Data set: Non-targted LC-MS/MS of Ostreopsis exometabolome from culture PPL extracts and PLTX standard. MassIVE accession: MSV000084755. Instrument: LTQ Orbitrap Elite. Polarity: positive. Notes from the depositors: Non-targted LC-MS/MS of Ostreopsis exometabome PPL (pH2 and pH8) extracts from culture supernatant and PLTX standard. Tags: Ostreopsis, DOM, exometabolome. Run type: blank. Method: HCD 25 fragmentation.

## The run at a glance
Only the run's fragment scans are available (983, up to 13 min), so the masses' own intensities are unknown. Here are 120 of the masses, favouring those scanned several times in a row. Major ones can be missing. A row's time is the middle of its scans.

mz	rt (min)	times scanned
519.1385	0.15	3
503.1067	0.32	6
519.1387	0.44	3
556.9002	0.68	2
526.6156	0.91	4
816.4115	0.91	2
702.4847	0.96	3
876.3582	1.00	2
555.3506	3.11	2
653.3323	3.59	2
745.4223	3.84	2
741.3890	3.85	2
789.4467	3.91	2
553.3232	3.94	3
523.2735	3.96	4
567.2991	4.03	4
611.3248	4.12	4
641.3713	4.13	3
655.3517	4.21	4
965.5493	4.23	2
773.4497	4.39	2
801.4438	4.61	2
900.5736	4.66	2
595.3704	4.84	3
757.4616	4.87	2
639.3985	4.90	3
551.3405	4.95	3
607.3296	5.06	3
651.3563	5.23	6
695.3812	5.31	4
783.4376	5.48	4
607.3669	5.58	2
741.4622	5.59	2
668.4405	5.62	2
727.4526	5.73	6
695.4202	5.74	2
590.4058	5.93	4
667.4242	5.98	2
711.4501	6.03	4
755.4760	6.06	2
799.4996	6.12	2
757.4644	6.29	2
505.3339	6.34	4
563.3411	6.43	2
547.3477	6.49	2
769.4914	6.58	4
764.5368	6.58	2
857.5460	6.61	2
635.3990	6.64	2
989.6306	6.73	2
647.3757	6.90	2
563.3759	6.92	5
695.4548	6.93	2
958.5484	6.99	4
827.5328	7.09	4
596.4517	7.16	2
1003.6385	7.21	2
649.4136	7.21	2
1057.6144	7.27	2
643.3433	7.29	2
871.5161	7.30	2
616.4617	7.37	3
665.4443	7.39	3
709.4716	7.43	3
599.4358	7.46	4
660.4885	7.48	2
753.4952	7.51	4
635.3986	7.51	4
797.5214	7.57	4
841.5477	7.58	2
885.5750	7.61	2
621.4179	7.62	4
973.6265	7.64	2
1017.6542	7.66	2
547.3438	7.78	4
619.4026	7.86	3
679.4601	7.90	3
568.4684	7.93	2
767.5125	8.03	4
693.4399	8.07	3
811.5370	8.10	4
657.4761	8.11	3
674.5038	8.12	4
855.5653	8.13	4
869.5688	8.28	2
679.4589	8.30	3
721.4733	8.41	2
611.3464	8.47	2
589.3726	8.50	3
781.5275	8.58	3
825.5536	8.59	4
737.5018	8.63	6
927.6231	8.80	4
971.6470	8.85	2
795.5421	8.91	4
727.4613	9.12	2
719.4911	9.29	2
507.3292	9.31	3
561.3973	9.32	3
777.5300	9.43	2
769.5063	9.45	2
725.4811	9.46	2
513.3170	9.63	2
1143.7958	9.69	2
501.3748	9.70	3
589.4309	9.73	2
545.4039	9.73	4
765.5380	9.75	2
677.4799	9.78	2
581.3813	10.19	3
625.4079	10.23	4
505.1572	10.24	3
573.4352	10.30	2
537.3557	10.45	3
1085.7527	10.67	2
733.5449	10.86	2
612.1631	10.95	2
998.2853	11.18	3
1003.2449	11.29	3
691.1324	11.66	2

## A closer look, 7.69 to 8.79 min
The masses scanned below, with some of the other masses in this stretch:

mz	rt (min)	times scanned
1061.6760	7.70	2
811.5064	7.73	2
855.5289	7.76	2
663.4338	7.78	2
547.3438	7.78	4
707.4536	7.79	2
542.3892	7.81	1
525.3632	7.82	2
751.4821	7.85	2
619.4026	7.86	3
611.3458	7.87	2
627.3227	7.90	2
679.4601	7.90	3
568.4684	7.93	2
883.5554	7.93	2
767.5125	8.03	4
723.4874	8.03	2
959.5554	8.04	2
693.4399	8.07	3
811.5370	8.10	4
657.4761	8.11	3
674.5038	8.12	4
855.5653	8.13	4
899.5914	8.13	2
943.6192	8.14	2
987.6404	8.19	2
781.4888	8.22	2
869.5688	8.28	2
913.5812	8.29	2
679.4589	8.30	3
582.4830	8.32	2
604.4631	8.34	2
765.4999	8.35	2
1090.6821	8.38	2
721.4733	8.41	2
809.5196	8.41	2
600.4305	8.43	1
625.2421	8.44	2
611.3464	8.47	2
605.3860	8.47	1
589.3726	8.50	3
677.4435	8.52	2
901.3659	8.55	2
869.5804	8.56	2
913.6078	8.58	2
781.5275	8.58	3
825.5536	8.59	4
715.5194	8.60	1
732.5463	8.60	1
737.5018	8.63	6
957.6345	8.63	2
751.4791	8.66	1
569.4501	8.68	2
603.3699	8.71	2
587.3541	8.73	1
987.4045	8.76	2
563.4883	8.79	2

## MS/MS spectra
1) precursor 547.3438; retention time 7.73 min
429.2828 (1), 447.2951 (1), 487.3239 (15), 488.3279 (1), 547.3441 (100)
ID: Tentative composition C26H52NaO10+.
Assigned peaks: 487.3239 C24H48NaO8+ (C2H4O2 lost); 547.3441 C26H52NaO10+ (precursor)
Chance of each structure for C26H52O10 [M+Na]+: CC(=O)OC(C)COC(C)COC(C)COC(C)COC(C)COC(C)COC(C)COC(C)CO (in silico) (13%); CC(=O)OCC(C)OCC(C)OCC(C)OCC(C)OCC(C)OCC(C)OCC(C)OCC(C)O (in silico) (3%); something else (84%)

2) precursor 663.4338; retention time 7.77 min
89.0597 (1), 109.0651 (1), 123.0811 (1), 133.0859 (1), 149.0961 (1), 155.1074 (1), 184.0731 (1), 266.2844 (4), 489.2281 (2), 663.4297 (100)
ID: Small ions: 149.0961 C10H13O+, 133.0859 C6H13O3+, 123.0811 C8H11O+, 109.0651 C7H9O+, 89.0597 C4H9O2+. Commonly read as 133.0859 (polyethylene glycol unit), 89.0597 (polyethylene glycol unit), though other structures fit. Formula: undetermined. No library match.

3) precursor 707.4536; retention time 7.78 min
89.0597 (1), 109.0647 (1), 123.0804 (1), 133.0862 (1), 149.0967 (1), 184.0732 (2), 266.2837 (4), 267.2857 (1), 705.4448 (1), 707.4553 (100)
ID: Small ions: 133.0862 C6H13O3+, 123.0804 C8H11O+, 109.0647 C7H9O+, 89.0597 C4H9O2+. Commonly read as 133.0862 (polyethylene glycol unit), 89.0597 (polyethylene glycol unit), though other structures fit. Formula: undetermined. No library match.

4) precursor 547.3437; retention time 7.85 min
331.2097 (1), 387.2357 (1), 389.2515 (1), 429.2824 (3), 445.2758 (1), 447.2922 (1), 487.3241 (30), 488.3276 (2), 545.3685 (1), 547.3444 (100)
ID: Tentative composition C26H52NaO10+.
Assigned peaks: 487.3241 C24H48NaO8+ (C2H4O2 lost); 547.3444 C26H52NaO10+ (precursor)
Chance of each structure for C26H52O10 [M+Na]+: CC(=O)OC(C)COC(C)COC(C)COC(C)COC(C)COC(C)COC(C)COC(C)CO (in silico) (13%); CC(=O)OCC(C)OCC(C)OCC(C)OCC(C)OCC(C)OCC(C)OCC(C)OCC(C)O (in silico) (3%); something else (84%)

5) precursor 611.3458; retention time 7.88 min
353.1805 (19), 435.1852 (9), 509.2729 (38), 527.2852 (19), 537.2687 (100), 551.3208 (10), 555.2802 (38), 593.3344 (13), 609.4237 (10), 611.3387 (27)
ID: Neutral losses: H2O to 593.3344, C4H8 to 555.2802. Formula: undetermined. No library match.

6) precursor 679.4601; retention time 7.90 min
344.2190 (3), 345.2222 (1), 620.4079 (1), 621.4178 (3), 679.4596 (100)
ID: Likely PPG (11), CC(O)COC(C)COC(C)COC(C)COC(C)COC(C)COC(C)COC(C)COC(C)COC(C)COC(C)CO (C33H68O12, [M+Na]+). Another ion of the same compound would help confirm this.

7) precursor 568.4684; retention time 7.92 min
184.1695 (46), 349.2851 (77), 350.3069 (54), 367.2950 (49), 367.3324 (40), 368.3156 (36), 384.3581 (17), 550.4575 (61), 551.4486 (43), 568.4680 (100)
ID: Tentative composition C32H62N3O5+.
Assigned peaks: 184.1695 C11H22NO+; 349.2851 C21H37N2O2+; 367.2950 C21H39N2O3+; 367.3324 C22H43N2O2+; 368.3156 C22H42NO3+; 384.3581 C22H46N3O2+ (C10H16O3 lost); 550.4575 C32H60N3O4+ (H2O lost); 568.4680 C32H62N3O5+ (precursor)

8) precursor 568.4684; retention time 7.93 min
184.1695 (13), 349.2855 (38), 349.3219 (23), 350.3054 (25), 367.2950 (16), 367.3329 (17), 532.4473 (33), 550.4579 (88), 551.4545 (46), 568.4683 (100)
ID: Tentative composition C32H62N3O5+.
Assigned peaks: 184.1695 C11H22NO+; 349.2855 C21H37N2O2+; 349.3219 C22H41N2O+; 350.3054 C22H40NO2+; 367.2950 C21H39N2O3+; 367.3329 C22H43N2O2+; 532.4473 C32H58N3O3+ (2 H2O lost); 550.4579 C32H60N3O4+ (H2O lost); 568.4683 C32H62N3O5+ (precursor)

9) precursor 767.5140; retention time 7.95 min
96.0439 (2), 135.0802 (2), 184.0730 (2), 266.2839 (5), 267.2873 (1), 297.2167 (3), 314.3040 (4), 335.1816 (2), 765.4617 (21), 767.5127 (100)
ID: Small ions: 135.0802 C9H11O+. Formula: undetermined. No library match.

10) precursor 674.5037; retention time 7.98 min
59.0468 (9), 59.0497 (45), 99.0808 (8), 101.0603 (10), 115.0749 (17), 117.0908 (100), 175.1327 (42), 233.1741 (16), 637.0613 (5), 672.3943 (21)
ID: Likely PPG (11), CC(O)COC(C)COC(C)COC(C)COC(C)COC(C)COC(C)COC(C)COC(C)COC(C)COC(C)CO (C33H68O12, [M+NH4]+). Likely class: Organooxygen compounds.
Assigned peaks: 59.0497 C3H7O+; 99.0808 C6H11O+; 101.0603 C5H9O2+; 115.0749 C6H11O2+; 117.0908 C6H13O2+; 175.1327 C9H19O3+; 233.1741 C12H25O4+
Chance of each structure for C33H68O12 [M+NH4]+: PPG (11), CC(O)COC(C)COC(C)COC(C)COC(C)COC(C)COC(C)COC(C)COC(C)COC(C)COC(C)CO (85%); something else (15%)

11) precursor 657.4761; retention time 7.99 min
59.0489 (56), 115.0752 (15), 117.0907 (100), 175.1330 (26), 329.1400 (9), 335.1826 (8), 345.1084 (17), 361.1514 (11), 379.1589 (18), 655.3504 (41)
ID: Comes out with scan 10, and together they fit one molecule, C33H68O12, as [M+NH4]+ there and [M+H]+ here. Likely PPG (11), CC(O)COC(C)COC(C)COC(C)COC(C)COC(C)COC(C)COC(C)COC(C)COC(C)COC(C)CO (C33H68O12, [M+H]+).
Assigned peaks: 59.0489 C3H7O+; 115.0752 C6H11O2+; 117.0907 C6H13O2+; 175.1330 C9H19O3+
Chance of each structure for C33H68O12 [M+H]+: PPG (11), CC(O)COC(C)COC(C)COC(C)COC(C)COC(C)COC(C)COC(C)COC(C)COC(C)COC(C)CO (83%); something else (17%)

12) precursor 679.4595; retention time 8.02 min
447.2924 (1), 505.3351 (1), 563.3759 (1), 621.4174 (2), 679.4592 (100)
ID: Likely PPG (11), CC(O)COC(C)COC(C)COC(C)COC(C)COC(C)COC(C)COC(C)COC(C)COC(C)COC(C)CO (C33H68O12, [M+Na]+). Another ion of the same compound would help confirm this.
Assigned peaks: 447.2924 C21H44NaO8+; 505.3351 C24H50NaO9+ (C9H18O3 lost); 563.3759 C27H56NaO10+ (C6H12O2 lost); 679.4592 C33H68NaO12+ (precursor)

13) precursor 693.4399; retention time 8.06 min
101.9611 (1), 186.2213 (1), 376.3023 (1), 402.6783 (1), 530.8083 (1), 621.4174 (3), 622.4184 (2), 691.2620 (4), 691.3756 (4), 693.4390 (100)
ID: The ion is C33H66NaO13+. Another ion of the same compound would help confirm this.

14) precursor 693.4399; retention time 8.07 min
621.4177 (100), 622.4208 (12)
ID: Ion C33H66NaO13+, likely [M+Na]+ of C33H66O13; structure open. Another ion of the same compound would help confirm this.

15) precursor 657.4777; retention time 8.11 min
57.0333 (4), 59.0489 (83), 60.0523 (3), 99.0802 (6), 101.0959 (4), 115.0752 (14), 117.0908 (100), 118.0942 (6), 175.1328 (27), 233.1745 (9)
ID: Comes out with scan 10, and together they fit one molecule, C33H68O12, as [M+NH4]+ there and [M+H]+ here. C33H68O12, seen as [M+H]+; assigned to PPG (11), CC(O)COC(C)COC(C)COC(C)COC(C)COC(C)COC(C)COC(C)COC(C)COC(C)COC(C)CO. Likely class: Organooxygen compounds.
Assigned peaks: 57.0333 C3H5O+; 59.0489 C3H7O+; 99.0802 C6H11O+; 115.0752 C6H11O2+; 117.0908 C6H13O2+; 175.1328 C9H19O3+; 233.1745 C12H25O4+
Chance of each structure for C33H68O12 [M+H]+: PPG (11), CC(O)COC(C)COC(C)COC(C)COC(C)COC(C)COC(C)COC(C)COC(C)COC(C)COC(C)CO (91%); something else (9%)

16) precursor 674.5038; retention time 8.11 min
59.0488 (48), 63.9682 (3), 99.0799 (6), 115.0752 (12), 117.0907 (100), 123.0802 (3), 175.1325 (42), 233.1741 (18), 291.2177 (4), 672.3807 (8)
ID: Likely PPG (11), CC(O)COC(C)COC(C)COC(C)COC(C)COC(C)COC(C)COC(C)COC(C)COC(C)COC(C)CO (C33H68O12, [M+NH4]+). Likely class: Organooxygen compounds.
Assigned peaks: 59.0488 C3H7O+; 99.0799 C6H11O+; 115.0752 C6H11O2+; 117.0907 C6H13O2+; 175.1325 C9H19O3+; 233.1741 C12H25O4+
Chance of each structure for C33H68O12 [M+NH4]+: PPG (11), CC(O)COC(C)COC(C)COC(C)COC(C)COC(C)COC(C)COC(C)COC(C)COC(C)COC(C)CO (90%); something else (10%)

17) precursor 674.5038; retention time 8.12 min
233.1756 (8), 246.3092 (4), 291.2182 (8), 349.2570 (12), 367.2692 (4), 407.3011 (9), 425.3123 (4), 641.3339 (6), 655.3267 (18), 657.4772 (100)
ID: Likely PPG (11), CC(O)COC(C)COC(C)COC(C)COC(C)COC(C)COC(C)COC(C)COC(C)COC(C)COC(C)CO (C33H68O12, [M+NH4]+). A better scan would help confirm this.
Assigned peaks: 233.1756 C12H25O4+; 349.2570 C18H37O6+; 367.2692 C18H39O7+; 425.3123 C21H45O8+; 657.4772 C33H69O12+ (NH3 lost)
Chance of each structure for C33H68O12 [M+NH4]+: PPG (11), CC(O)COC(C)COC(C)COC(C)COC(C)COC(C)COC(C)COC(C)COC(C)COC(C)COC(C)CO (88%); something else (12%)

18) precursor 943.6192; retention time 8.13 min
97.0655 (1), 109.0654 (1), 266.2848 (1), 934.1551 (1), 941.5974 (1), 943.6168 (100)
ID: Tentative composition C45H92NaO18+. Another ion of the same compound would help confirm this.

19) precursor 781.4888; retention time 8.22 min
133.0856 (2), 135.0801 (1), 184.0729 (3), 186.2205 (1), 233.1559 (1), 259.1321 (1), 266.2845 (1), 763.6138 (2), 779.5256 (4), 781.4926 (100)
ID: Small ions: 135.0801 C9H11O+, 133.0856 C6H13O3+. Commonly read as 133.0856 (polyethylene glycol unit), though other structures fit. Formula: undetermined. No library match.

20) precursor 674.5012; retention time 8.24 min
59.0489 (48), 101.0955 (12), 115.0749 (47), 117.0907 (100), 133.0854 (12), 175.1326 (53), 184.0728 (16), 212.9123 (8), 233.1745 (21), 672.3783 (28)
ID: Likely PPG (11), CC(O)COC(C)COC(C)COC(C)COC(C)COC(C)COC(C)COC(C)COC(C)COC(C)COC(C)CO (C33H68O12, [M+NH4]+). A better scan would help confirm this.
Assigned peaks: 59.0489 C3H7O+; 101.0955 C6H13O+; 115.0749 C6H11O2+; 117.0907 C6H13O2+; 133.0854 C6H13O3+; 175.1326 C9H19O3+; 233.1745 C12H25O4+
Chance of each structure for C33H68O12 [M+NH4]+: PPG (11), CC(O)COC(C)COC(C)COC(C)COC(C)COC(C)COC(C)COC(C)COC(C)COC(C)COC(C)CO (75%); something else (25%)

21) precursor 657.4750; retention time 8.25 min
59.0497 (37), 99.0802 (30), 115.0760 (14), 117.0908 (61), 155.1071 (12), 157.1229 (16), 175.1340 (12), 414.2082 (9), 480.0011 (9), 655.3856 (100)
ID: This mass peaks at the same time as that of scan 10, and the two masses fit one molecule, C33H68O12, as [M+NH4]+ there and [M+H]+ here. That would make the ion C33H69O12+.
Assigned peaks: 59.0497 C3H7O+; 99.0802 C6H11O+; 115.0760 C6H11O2+; 117.0908 C6H13O2+; 155.1071 C9H15O2+; 157.1229 C9H17O2+

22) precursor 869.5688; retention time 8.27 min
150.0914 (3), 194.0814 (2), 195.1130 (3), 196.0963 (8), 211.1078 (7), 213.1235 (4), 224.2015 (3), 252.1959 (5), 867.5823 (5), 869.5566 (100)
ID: Small ions: 150.0914 C9H12NO+. Formula: undetermined. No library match.

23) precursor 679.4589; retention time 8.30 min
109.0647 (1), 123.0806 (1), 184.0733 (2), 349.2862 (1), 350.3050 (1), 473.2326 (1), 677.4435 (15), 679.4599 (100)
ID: Tentative composition C33H68NaO12+. Another ion of the same compound would help confirm this.

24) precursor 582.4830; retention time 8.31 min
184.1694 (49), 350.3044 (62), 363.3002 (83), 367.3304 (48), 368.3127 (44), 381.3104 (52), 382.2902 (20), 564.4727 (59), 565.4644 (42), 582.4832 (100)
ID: Tentative composition C33H64N3O5+.
Assigned peaks: 184.1694 C11H22NO+; 350.3044 C22H40NO2+; 363.3002 C22H39N2O2+; 367.3304 C22H43N2O2+; 381.3104 C22H41N2O3+; 564.4727 C33H62N3O4+ (H2O lost); 582.4832 C33H64N3O5+ (precursor)

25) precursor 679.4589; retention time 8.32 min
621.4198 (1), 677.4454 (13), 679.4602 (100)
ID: Tentative composition C33H68NaO12+. Another ion of the same compound would help confirm this.

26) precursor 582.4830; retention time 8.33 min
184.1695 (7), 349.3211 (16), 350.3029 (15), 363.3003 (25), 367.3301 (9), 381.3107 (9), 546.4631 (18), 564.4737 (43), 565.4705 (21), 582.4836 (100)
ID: Tentative composition C33H64N3O5+.
Assigned peaks: 184.1695 C11H22NO+; 349.3211 C22H41N2O+; 363.3003 C22H39N2O2+; 367.3301 C22H43N2O2+; 381.3107 C22H41N2O3+; 546.4631 C33H60N3O3+ (2 H2O lost); 564.4737 C33H62N3O4+ (H2O lost); 582.4836 C33H64N3O5+ (precursor)

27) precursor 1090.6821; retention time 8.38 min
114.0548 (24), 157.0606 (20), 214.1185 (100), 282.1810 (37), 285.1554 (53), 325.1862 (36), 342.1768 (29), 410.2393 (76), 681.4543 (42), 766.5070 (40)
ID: Small ions: 157.0606 C6H9N2O3+, 114.0548 C5H8NO2+. Formula: undetermined. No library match.

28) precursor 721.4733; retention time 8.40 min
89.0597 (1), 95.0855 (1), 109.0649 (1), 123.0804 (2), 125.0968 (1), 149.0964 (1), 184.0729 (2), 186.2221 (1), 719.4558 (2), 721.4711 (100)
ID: Small ions: 149.0964 C10H13O+, 123.0804 C8H11O+, 109.0649 C7H9O+, 95.0855 C7H11+, 89.0597 C4H9O2+. Commonly read as 89.0597 (polyethylene glycol unit), though other structures fit. Formula: undetermined. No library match.

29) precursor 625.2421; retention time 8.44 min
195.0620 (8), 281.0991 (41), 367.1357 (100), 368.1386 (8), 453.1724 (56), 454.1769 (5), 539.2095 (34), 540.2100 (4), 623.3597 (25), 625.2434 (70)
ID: [M+Na]+ of C28H42O14; best candidate, uncertain: CC1CC(=O)OC(C)CC(=O)OC(C)CC(=O)OC(C)CC(=O)OC(C)CC(=O)OC(C)CC(=O)OC(C)CC(=O)O1. Likely class: Carboxylic acids and derivatives.
Assigned peaks: 195.0620 C8H12NaO4+; 281.0991 C12H18NaO6+; 367.1357 C16H24NaO8+; 625.2434 C28H42NaO14+ (precursor)
Chance of each structure for C28H42O14 [M+Na]+: CC1CC(=O)OC(C)CC(=O)OC(C)CC(=O)OC(C)CC(=O)OC(C)CC(=O)OC(C)CC(=O)OC(C)CC(=O)O1 (57%); CCC1OC(=O)C(CC)OC(=O)C(CC)OC(=O)C(CC)OC(=O)C(CC)OC(=O)C(CC)OC(=O)C(CC)OC1=O (6%); something else (37%)

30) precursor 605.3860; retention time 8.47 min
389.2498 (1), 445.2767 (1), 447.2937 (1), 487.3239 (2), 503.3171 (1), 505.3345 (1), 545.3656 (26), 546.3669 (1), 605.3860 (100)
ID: Tentative composition C29H58NaO11+.
Assigned peaks: 545.3656 C27H54NaO9+ (C2H4O2 lost); 605.3860 C29H58NaO11+ (precursor)
Chance of each structure for C29H58O11 [M+Na]+: CC(=O)OC(C)COC(C)COC(C)COC(C)COC(C)COC(C)COC(C)COC(C)COC(C)CO (in silico) (14%); something else (86%)

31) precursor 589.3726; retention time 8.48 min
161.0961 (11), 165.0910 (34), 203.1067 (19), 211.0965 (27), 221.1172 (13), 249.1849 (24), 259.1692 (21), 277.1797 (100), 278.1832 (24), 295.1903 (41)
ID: The ion is C34H53O8+.
Assigned peaks: 161.0961 C11H13O+; 165.0910 C10H13O2+; 203.1067 C13H15O2+; 211.0965 C11H15O4+; 221.1172 C13H17O3+; 249.1849 C16H25O2+; 259.1692 C17H23O2+; 277.1797 C17H25O3+; 295.1903 C17H27O4+

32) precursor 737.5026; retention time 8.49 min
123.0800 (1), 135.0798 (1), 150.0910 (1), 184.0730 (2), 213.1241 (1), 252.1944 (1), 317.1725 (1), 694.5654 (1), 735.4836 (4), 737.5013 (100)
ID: Small ions: 150.0910 C9H12NO+. Formula: undetermined. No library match.

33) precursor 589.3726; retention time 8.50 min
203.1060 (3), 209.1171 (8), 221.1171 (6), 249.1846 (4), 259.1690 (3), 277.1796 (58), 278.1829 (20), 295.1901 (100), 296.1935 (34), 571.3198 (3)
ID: Tentative composition C34H53O8+.
Assigned peaks: 209.1171 C12H17O3+; 221.1171 C13H17O3+; 249.1846 C16H25O2+; 277.1796 C17H25O3+; 295.1901 C17H27O4+

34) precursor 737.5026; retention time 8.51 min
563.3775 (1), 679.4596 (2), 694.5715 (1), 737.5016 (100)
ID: Likely PPG (12), CC(O)COC(C)COC(C)COC(C)COC(C)COC(C)COC(C)COC(C)COC(C)COC(C)COC(C)COC(C)CO (C36H74O13, [M+Na]+). Likely class: Organooxygen compounds. Another ion of the same compound would help confirm this.
Assigned peaks: 563.3775 C27H56NaO10+ (C9H18O3 lost); 737.5016 C36H74NaO13+ (precursor)

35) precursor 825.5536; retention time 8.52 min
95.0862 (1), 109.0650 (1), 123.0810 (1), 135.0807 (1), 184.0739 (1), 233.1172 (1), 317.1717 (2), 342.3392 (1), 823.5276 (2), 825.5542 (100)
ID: Small ions: 135.0807 C9H11O+, 123.0810 C8H11O+, 109.0650 C7H9O+. Formula: undetermined. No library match.

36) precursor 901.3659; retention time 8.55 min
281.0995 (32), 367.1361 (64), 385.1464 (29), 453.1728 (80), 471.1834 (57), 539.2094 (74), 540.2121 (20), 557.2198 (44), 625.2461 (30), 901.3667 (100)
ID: Likely CC(O)CC(=O)OC(C)CC(=O)OC(C)CC(=O)OC(C)CC(=O)OC(C)CC(=O)OC(C)CC(=O)OC(C)CC(=O)OC(C)CC(=O)OC(C)CC(=O)OC(C)CC(=O)O (C40H62O21, [M+Na]+).
Assigned peaks: 281.0995 C12H18NaO6+; 367.1361 C16H24NaO8+; 385.1464 C16H26NaO9+; 901.3667 C40H62NaO21+ (precursor)
Chance of each structure for C40H62O21 [M+Na]+: CC(O)CC(=O)OC(C)CC(=O)OC(C)CC(=O)OC(C)CC(=O)OC(C)CC(=O)OC(C)CC(=O)OC(C)CC(=O)OC(C)CC(=O)OC(C)CC(=O)OC(C)CC(=O)O (75%); something else (25%)

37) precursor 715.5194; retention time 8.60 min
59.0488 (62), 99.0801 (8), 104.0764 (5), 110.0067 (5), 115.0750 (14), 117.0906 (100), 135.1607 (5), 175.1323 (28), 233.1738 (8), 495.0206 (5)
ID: Elutes with scan 34, and the two masses fit one molecule, C36H74O13, as [M+Na]+ there and [M+H]+ here. C36H74O13, seen as [M+H]+; assigned to PPG (12), CC(O)COC(C)COC(C)COC(C)COC(C)COC(C)COC(C)COC(C)COC(C)COC(C)COC(C)COC(C)CO. Likely class: Organooxygen compounds.
Assigned peaks: 59.0488 C3H7O+; 99.0801 C6H11O+; 115.0750 C6H11O2+; 117.0906 C6H13O2+; 175.1323 C9H19O3+; 233.1738 C12H25O4+
Chance of each structure for C36H74O13 [M+H]+: PPG (12), CC(O)COC(C)COC(C)COC(C)COC(C)COC(C)COC(C)COC(C)COC(C)COC(C)COC(C)COC(C)CO (91%); something else (9%)

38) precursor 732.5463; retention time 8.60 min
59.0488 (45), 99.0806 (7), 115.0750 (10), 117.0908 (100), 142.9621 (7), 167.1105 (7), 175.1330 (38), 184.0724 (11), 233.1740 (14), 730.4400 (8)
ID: Appears at about the same time as scan 34, and the two masses fit one molecule, C36H74O13, as [M+Na]+ there and [M+NH4]+ here. Tentatively PPG (12), CC(O)COC(C)COC(C)COC(C)COC(C)COC(C)COC(C)COC(C)COC(C)COC(C)COC(C)COC(C)CO or a related isomer (C36H74O13, [M+NH4]+). Likely class: Organooxygen compounds.
Assigned peaks: 59.0488 C3H7O+; 99.0806 C6H11O+; 115.0750 C6H11O2+; 117.0908 C6H13O2+; 175.1330 C9H19O3+; 233.1740 C12H25O4+
Chance of each structure for C36H74O13 [M+NH4]+: PPG (12), CC(O)COC(C)COC(C)COC(C)COC(C)COC(C)COC(C)COC(C)COC(C)COC(C)COC(C)COC(C)CO (43%); something else (57%)

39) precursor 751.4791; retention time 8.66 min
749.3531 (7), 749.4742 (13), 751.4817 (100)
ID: Tentative composition C36H72NaO14+. Another ion of the same compound would help confirm this.

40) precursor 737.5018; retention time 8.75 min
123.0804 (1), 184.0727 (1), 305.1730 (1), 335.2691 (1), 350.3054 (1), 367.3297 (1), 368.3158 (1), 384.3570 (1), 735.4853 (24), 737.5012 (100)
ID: Tentative composition C36H74NaO13+. Another ion of the same compound would help confirm this.

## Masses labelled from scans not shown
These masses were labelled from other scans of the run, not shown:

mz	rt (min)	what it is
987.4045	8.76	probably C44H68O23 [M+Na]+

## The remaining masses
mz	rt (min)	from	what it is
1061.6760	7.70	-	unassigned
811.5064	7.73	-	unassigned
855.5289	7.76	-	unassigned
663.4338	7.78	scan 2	unassigned
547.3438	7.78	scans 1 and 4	tentatively C26H52NaO10+
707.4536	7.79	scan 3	unassigned
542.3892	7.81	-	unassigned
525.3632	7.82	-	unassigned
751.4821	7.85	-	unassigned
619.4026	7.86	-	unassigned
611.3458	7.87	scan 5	unassigned
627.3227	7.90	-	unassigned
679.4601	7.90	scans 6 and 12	likely PPG (11), C33H68O12 [M+Na]+, usually a lab contaminant
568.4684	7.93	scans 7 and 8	tentatively C32H62N3O5+
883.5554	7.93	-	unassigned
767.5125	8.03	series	likely a PEG-type polymer or detergent, in a series 44.026 Da apart in neutral mass
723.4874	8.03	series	likely a PEG-type polymer or detergent, in a series 44.026 Da apart in neutral mass
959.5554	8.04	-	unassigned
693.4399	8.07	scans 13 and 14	probably C33H66O13 [M+Na]+
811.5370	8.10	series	likely a PEG-type polymer or detergent, in a series 44.026 Da apart in neutral mass
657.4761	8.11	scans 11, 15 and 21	likely PPG (11), C33H68O12 [M+H]+, usually a lab contaminant
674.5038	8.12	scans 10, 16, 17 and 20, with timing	probably [M+NH4]+ of the molecule that gives 657.4761 (likely PPG (11)), usually a lab contaminant
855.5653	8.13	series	likely a PEG-type polymer or detergent, in a series 44.026 Da apart in neutral mass
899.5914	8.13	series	likely a PEG-type polymer or detergent, in a series 44.026 Da apart in neutral mass
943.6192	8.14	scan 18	tentatively C45H92NaO18+, in a PEG-type series, so probably a contaminant
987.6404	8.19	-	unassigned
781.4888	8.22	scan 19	unassigned
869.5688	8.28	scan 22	unassigned
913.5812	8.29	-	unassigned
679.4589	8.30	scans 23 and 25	tentatively C33H68NaO12+, in a PEG-type series, so probably a contaminant
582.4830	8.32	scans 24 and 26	tentatively C33H64N3O5+
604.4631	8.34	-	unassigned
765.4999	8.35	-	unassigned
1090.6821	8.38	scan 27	unassigned
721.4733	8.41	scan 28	unassigned
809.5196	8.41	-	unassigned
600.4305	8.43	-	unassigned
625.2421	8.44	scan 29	tentatively CC1CC(=O)OC(C)CC(=O)OC(C)CC(=O)OC(C)CC(=O)OC(C)CC(=O)OC(C)CC(=O)OC(C)CC(=O)O1, C28H42O14 [M+Na]+, usually a lab contaminant
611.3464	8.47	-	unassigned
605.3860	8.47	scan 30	tentatively C29H58NaO11+
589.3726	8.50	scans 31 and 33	C34H53O8+
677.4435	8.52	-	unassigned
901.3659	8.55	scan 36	likely CC(O)CC(=O)OC(C)CC(=O)OC(C)CC(=O)OC(C)CC(=O)OC(C)CC(=O)OC(C)CC(=O)OC(C)CC(=O)OC(C)CC(=O)OC(C)CC(=O)OC(C)CC(=O)O, C40H62O21 [M+Na]+
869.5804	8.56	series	likely a PEG-type polymer or detergent, in a series 44.026 Da apart in neutral mass
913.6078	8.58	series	likely a PEG-type polymer or detergent, in a series 44.026 Da apart in neutral mass
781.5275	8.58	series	likely a PEG-type polymer or detergent, in a series 44.026 Da apart in neutral mass
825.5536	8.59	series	likely a PEG-type polymer or detergent, in a series 44.026 Da apart in neutral mass
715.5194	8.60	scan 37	PPG (12), C36H74O13 [M+H]+, usually a lab contaminant
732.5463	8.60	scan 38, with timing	probably [M+NH4]+ of the molecule that gives 715.5194 (PPG (12)), usually a lab contaminant
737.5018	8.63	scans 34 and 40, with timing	probably [M+Na]+ of the molecule that gives 715.5194 (PPG (12)), usually a lab contaminant
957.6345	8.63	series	likely a PEG-type polymer or detergent, in a series 44.026 Da apart in neutral mass
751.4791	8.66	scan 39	tentatively C36H72NaO14+
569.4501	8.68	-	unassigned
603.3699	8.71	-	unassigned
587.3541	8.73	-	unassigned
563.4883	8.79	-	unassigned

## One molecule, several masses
- At 8.11 min, 2 masses probably come from one molecule, likely PPG (11) (C33H68O12), usually a lab contaminant: 657.4761 [M+H]+ and 674.5038 [M+NH4]+.
- At 8.60 min, 3 masses probably come from one molecule, PPG (12) (C36H74O13), usually a lab contaminant: 715.5194 [M+H]+, 737.5018 [M+Na]+ and 732.5463 [M+NH4]+.